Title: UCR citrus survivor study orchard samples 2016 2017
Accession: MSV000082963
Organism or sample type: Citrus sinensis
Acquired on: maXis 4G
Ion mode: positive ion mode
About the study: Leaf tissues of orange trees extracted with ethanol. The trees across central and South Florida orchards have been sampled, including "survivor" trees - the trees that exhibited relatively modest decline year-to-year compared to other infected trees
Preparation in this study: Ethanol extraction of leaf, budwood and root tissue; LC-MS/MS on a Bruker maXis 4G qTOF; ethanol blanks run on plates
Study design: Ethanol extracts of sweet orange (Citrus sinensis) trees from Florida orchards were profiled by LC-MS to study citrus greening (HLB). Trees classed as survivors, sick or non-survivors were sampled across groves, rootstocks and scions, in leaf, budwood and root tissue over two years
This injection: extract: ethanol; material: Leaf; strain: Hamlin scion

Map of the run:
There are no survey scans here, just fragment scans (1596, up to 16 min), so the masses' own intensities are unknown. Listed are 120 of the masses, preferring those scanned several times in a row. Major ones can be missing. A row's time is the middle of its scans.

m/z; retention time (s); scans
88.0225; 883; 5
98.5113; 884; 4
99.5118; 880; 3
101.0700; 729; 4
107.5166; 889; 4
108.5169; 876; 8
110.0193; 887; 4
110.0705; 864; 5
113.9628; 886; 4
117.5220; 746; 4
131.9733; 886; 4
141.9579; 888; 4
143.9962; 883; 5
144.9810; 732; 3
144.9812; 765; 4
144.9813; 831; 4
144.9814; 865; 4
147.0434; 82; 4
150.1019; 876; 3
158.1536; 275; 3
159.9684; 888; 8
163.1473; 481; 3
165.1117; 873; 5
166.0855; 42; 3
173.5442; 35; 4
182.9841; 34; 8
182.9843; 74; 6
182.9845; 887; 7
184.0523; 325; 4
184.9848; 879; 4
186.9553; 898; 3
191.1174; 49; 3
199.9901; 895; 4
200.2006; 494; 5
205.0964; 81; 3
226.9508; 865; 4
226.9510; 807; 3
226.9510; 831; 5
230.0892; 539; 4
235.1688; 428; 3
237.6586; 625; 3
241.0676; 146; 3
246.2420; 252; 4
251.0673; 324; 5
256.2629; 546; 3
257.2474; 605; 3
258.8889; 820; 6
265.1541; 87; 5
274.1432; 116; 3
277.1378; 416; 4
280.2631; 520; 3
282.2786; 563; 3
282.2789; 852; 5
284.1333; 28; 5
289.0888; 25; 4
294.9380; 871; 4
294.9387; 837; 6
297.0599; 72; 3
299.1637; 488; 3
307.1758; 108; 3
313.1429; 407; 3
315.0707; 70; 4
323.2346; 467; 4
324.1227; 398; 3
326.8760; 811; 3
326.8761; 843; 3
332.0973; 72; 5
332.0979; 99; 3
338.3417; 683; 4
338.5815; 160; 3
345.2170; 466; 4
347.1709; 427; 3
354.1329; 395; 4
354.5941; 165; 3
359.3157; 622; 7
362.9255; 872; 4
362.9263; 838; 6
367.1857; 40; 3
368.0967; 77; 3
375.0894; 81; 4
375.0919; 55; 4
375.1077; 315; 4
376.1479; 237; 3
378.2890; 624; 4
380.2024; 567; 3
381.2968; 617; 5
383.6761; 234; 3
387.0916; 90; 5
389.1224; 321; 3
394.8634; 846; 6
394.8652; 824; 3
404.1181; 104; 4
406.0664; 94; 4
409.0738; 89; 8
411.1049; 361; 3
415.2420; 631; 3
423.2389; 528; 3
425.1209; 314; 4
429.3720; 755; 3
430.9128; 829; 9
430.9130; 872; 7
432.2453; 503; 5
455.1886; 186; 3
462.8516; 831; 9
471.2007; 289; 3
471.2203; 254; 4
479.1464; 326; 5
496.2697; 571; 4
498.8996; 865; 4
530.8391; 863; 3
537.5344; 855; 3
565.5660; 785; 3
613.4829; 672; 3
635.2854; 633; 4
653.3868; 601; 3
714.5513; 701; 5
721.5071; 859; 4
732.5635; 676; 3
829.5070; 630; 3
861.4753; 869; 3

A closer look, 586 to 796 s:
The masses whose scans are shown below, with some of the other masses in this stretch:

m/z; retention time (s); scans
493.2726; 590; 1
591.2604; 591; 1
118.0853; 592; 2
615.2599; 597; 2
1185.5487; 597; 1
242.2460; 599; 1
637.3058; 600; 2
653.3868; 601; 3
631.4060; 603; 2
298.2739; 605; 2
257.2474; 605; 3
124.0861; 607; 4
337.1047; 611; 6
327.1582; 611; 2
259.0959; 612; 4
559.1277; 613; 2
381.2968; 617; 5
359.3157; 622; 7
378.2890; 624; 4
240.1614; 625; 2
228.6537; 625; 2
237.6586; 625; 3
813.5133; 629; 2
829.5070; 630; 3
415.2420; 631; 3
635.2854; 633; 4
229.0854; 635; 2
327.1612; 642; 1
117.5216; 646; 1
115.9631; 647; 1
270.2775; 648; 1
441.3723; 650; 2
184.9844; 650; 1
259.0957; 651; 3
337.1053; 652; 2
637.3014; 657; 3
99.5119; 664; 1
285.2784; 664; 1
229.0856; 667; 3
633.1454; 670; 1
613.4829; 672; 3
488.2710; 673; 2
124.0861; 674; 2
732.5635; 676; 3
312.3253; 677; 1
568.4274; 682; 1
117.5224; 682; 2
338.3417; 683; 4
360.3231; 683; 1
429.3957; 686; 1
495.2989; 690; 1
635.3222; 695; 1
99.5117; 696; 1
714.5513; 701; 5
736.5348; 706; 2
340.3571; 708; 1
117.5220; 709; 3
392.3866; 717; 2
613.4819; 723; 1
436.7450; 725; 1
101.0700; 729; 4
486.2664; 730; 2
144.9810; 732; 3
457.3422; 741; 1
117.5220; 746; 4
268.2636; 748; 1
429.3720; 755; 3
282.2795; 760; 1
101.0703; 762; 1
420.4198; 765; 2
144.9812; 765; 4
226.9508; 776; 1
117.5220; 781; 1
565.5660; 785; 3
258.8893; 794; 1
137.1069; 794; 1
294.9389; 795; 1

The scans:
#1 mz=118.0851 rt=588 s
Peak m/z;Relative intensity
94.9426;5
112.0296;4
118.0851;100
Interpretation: Composition C5H12NO2+; not identified further. This scan alone may not settle the call.

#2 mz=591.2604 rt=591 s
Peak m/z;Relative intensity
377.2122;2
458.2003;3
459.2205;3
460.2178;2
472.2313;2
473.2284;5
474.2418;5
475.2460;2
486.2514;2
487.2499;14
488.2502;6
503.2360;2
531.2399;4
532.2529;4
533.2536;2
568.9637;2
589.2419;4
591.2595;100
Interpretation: Neutral losses: C2H4O2 to 531.2399, C5H8O4 to 459.2205.

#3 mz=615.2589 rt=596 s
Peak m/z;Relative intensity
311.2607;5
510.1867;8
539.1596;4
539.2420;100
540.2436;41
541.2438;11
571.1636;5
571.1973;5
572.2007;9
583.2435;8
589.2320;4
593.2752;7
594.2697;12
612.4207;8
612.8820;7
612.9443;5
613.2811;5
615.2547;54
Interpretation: Tentative composition C34H40NaO9+. This scan alone may not settle the call.
Fragment ions: 571.1973: C31H32NaO9+; 615.2547: precursor

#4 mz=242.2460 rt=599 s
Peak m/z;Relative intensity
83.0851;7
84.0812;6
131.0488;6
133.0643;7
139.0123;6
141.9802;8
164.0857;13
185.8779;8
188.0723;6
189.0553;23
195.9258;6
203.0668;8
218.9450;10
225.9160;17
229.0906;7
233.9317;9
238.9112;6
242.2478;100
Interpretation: Tentative composition C15H32NO+. This scan alone may not settle the call.

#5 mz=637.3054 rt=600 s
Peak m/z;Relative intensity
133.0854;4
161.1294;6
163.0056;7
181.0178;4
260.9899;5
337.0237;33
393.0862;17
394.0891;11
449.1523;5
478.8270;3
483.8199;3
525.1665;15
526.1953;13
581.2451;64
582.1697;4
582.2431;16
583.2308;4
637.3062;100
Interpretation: Tentative composition C23H46N6NaO13+. This scan alone may not settle the call.

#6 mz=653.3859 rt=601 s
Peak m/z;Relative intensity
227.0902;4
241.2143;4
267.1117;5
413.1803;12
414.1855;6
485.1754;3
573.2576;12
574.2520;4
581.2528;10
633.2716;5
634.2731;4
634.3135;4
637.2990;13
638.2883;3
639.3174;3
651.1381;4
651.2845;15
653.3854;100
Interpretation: Composition C33H58NaO11+; not identified further. This scan alone may not settle the call.

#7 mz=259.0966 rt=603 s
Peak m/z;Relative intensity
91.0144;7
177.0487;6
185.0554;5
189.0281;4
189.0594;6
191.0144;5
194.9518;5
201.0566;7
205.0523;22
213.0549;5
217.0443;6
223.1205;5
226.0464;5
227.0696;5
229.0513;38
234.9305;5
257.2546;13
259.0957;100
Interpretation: Tentative composition C15H15O4+.

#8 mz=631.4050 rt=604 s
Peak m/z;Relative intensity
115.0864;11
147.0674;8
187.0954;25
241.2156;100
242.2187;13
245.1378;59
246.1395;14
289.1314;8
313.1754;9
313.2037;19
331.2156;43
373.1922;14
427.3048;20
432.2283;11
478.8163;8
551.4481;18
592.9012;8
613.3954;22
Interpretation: C33H59O11+; most likely C33H58O11 as [M+H]+. No structure assigned. This ion alone may not settle the call.
Fragment ions: 187.0954: C9H15O4+; 241.2156: C15H29O2+; 245.1378: C12H21O5+; 427.3048: C24H43O6+; 613.3954: C33H57O10+

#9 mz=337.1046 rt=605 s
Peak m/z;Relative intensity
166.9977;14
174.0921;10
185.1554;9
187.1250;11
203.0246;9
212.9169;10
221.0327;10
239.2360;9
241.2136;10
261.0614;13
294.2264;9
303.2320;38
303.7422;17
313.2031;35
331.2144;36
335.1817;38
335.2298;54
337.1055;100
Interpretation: Tentative composition C18H18NaO5+. This scan alone may not settle the call. Much of the strong signal is not assigned to this ion.

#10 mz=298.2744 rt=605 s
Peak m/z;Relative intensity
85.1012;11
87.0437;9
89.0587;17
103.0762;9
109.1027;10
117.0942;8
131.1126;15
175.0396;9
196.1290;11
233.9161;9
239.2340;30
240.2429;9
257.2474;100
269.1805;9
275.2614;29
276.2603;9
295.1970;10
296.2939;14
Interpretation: Tentative composition C18H36NO2+.
Fragment ions: 85.1012: C6H13+; 87.0437: C4H7O2+; 103.0762: C5H11O2+; 257.2474: C16H33O2+

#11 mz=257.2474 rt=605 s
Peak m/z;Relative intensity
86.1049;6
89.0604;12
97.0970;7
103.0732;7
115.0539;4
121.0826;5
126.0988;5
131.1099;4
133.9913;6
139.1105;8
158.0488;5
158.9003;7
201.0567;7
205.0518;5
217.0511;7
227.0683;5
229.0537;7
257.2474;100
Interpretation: Tentative composition C16H33O2+.

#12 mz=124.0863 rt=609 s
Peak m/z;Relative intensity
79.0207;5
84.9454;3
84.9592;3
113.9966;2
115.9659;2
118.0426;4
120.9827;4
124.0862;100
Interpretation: Tentative composition C6H10N3+. This scan alone may not settle the call.

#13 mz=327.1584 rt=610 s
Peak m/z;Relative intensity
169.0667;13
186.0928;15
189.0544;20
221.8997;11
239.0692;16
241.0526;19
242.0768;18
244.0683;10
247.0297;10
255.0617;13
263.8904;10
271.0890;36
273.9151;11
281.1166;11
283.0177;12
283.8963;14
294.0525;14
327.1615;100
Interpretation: Composition C20H23O4+; not identified further. This scan alone may not settle the call. Much of the strong signal is not assigned to this ion.

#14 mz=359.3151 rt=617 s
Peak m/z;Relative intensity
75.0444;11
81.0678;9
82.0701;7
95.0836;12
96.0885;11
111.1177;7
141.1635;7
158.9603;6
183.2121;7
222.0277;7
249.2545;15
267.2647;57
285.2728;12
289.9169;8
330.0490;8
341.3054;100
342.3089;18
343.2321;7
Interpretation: Likely the lipid MG 18:0 (C21H42O4, [M+H]+). Much of the strong signal is not assigned to this ion.

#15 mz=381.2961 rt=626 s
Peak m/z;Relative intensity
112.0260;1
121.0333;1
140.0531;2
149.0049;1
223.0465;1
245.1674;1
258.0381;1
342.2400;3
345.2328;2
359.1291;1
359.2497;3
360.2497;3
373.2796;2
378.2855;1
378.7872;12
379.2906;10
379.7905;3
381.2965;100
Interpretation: Composition C21H42NaO4+; not identified further. This ion alone may not settle the call.

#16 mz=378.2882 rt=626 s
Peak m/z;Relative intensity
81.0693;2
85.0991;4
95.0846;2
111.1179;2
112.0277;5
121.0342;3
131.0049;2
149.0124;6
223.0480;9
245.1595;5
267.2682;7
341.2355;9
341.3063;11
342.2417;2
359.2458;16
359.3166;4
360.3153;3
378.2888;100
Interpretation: Small ions: 111.1179 C8H15+.

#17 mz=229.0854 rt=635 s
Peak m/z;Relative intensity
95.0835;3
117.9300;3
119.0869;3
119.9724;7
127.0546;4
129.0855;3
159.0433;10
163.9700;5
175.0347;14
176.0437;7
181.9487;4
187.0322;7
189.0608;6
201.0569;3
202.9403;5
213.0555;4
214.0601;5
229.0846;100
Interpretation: Tentative composition C14H13O3+.

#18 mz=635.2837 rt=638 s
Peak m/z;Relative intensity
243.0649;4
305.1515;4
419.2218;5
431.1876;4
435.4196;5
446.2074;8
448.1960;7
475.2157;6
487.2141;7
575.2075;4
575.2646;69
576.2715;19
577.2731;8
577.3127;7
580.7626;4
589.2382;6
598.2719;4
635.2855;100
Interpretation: C37H39N4O6+; most likely C37H38N4O6 as [M+H]+. No structure assigned. Likely class: Tetrapyrroles and derivatives. This scan alone may not settle the call.
Fragment ions: 575.2646: C35H35N4O4+; 635.2855: precursor

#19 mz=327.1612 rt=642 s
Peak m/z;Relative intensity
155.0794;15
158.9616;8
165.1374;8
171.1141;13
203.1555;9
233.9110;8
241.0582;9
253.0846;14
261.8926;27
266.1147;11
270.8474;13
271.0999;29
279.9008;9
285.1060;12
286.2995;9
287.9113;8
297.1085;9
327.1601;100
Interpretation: Composition C20H23O4+; not identified further. This scan alone may not settle the call. Much of the strong signal is not assigned to this ion.

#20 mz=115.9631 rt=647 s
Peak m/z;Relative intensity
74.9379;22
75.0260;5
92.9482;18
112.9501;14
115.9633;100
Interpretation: Reads as inorganic or metal-containing ion. This scan alone may not settle the call.

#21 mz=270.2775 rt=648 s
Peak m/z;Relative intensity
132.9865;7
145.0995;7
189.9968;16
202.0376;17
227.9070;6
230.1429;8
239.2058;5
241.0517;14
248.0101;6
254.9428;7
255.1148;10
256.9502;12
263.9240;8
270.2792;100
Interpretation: Tentative composition C17H36NO+. This scan alone may not settle the call.

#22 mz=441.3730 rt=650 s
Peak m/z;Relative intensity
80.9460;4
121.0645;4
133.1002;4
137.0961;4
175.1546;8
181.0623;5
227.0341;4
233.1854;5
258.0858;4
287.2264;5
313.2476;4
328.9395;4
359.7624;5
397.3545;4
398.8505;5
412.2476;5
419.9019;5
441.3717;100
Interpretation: Composition C30H49O2+; not identified further. This scan alone may not settle the call.

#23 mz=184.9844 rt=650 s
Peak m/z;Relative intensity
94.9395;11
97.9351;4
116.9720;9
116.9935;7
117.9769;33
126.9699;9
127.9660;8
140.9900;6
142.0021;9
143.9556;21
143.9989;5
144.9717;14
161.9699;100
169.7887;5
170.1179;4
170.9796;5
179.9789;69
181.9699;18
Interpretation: Reads as inorganic or metal-containing ion.

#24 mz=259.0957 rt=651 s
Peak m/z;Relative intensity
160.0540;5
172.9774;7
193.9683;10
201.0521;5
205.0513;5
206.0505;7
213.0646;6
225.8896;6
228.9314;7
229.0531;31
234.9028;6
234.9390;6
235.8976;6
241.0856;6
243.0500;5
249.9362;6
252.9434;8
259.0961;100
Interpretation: Tentative composition C15H15O4+.

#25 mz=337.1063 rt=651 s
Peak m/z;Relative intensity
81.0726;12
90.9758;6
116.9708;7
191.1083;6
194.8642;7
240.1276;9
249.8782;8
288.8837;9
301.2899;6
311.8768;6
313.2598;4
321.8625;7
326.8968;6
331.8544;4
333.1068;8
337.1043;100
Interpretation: Tentative composition C18H18NaO5+. This scan alone may not settle the call.

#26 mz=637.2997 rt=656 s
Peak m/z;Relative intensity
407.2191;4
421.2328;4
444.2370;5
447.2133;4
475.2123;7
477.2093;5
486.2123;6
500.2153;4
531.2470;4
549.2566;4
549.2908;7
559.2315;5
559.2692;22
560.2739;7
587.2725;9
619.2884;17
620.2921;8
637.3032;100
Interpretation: Tentative composition C37H41N4O6+. This scan alone may not settle the call.
Fragment ions: 421.2328: C22H33N2O6+; 444.2370: C25H34NO6+; 500.2153: C29H30N3O5+; 531.2470: C31H35N2O6+; 559.2315: C34H31N4O4+; 559.2692: C35H35N4O3+; 619.2884: C37H39N4O5+; 637.3032: precursor

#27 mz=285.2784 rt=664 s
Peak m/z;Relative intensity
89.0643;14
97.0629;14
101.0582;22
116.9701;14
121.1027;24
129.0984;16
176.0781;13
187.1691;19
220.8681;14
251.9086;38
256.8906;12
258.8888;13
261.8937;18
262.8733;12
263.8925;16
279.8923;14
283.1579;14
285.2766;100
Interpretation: Tentative composition C18H37O2+. This scan alone may not settle the call. Much of the strong signal is not assigned to this ion.

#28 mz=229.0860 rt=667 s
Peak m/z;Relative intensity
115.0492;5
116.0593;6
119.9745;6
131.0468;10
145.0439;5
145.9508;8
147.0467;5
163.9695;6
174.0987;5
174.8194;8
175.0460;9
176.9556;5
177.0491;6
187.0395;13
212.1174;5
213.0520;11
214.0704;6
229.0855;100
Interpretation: Tentative composition C14H13O3+.

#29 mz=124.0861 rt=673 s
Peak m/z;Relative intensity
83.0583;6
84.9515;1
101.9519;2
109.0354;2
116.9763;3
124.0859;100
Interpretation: Composition C6H10N3+; not identified further. This scan alone may not settle the call.

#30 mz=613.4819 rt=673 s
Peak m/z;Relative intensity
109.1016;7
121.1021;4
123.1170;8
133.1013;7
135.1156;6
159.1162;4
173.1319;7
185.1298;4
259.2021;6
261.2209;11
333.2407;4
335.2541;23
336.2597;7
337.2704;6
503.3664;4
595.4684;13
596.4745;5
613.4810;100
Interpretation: Composition C39H65O5+; not identified further.
Fragment ions: 109.1016: C8H13+; 121.1021: C9H13+; 123.1170: C9H15+; 133.1013: C10H13+; 135.1156: C10H15+; 159.1162: C12H15+; 173.1319: C13H17+; 261.2209: C18H29O+; 333.2407: C21H33O3+; 337.2704: C21H37O3+; 595.4684: C39H63O4+; 613.4810: precursor

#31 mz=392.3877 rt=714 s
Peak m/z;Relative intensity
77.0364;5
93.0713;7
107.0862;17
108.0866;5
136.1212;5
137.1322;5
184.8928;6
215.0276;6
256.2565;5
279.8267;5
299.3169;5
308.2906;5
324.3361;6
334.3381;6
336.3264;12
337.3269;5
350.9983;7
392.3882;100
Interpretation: Neutral losses: C4H8 to 336.3264. Small ions: 137.1322 C10H17+, 107.0862 C8H11+.

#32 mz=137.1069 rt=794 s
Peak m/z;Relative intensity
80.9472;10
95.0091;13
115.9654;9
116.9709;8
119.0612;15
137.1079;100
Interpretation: Tentative composition C8H13N2+.

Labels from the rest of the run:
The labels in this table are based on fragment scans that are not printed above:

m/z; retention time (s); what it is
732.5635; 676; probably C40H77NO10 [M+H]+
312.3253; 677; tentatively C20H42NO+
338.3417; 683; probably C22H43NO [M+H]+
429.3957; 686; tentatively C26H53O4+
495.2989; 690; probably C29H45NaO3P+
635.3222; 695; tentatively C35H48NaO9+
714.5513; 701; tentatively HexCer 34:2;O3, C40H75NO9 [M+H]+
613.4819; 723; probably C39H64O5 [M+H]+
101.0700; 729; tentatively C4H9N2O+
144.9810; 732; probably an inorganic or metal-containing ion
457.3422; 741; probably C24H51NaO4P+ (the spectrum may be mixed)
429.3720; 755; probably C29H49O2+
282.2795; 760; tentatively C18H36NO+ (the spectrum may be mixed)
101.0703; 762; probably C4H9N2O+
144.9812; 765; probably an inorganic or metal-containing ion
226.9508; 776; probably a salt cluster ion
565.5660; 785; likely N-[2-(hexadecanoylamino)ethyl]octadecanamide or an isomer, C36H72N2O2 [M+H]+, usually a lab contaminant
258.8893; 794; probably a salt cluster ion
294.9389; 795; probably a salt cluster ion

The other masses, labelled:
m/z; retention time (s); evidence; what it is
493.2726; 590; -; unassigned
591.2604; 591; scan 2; unassigned
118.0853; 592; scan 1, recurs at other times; probably C5H12NO2+ (perhaps background, or a peak's tail)
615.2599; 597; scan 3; tentatively C34H40NaO9+
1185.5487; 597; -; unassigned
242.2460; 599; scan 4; tentatively C15H32NO+
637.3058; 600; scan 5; tentatively C23H46N6NaO13+
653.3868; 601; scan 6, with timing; probably [M+Na]+ of the molecule that gives 631.4060 (C33H58O11)
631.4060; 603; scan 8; probably C33H58O11 [M+H]+
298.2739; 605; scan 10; tentatively C18H36NO2+
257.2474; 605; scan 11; tentatively C16H33O2+
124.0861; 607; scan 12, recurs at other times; tentatively C6H10N3+ (perhaps background, or a peak's tail)
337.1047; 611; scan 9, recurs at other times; tentatively C18H18NaO5+ (the spectrum may be mixed) (perhaps background, or a peak's tail)
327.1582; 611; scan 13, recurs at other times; probably C20H23O4+ (the spectrum may be mixed) (perhaps background, or a peak's tail)
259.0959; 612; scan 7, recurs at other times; tentatively C15H15O4+ (perhaps background, or a peak's tail)
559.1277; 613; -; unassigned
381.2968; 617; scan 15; probably C21H42NaO4+
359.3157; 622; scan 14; likely MG 18:0, C21H42O4 [M+H]+ (the spectrum may be mixed)
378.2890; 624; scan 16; unassigned
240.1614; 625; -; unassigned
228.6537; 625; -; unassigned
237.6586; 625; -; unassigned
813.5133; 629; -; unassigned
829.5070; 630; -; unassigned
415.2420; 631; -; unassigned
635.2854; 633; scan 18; probably C37H38N4O6 [M+H]+
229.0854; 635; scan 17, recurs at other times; tentatively C14H13O3+ (perhaps background, or a peak's tail)
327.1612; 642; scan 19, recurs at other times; probably C20H23O4+ (the spectrum may be mixed) (perhaps background, or a peak's tail)
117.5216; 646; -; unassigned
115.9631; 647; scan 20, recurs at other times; probably an inorganic or metal-containing ion (perhaps background, or a peak's tail)
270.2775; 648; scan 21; tentatively C17H36NO+
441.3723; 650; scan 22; probably C30H49O2+
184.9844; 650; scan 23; probably an inorganic or metal-containing ion
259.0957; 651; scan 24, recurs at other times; tentatively C15H15O4+ (perhaps background, or a peak's tail)
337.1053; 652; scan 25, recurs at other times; tentatively C18H18NaO5+ (perhaps background, or a peak's tail)
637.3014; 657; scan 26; tentatively C37H41N4O6+
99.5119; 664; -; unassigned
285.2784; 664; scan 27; tentatively C18H37O2+ (the spectrum may be mixed)
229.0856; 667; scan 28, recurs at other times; tentatively C14H13O3+ (perhaps background, or a peak's tail)
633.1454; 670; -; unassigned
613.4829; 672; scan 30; C39H65O5+
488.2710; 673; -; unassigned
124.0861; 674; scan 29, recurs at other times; probably C6H10N3+ (perhaps background, or a peak's tail)
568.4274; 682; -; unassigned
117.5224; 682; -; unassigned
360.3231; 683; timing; probably [M+Na]+ of the molecule that gives 338.3417 (C22H43NO)
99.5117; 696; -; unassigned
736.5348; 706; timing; probably [M+Na]+ of the molecule that gives 714.5513 (tentatively HexCer 34:2;O3)
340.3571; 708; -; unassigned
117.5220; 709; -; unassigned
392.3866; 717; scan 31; unassigned
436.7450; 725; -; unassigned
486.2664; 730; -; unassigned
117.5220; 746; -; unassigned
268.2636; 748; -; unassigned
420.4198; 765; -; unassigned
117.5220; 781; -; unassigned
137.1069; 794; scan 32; tentatively C8H13N2+

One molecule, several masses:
- At 603 s, 2 masses probably come from one molecule, C33H58O11: 631.4060 [M+H]+ and 653.3868 [M+Na]+.
- At 683 s, 2 masses probably come from one molecule, C22H43NO: 338.3417 [M+H]+ and 360.3231 [M+Na]+.
- At 701 s, 2 masses probably come from one molecule, tentatively HexCer 34:2;O3 (C40H75NO9): 714.5513 [M+H]+ and 736.5348 [M+Na]+.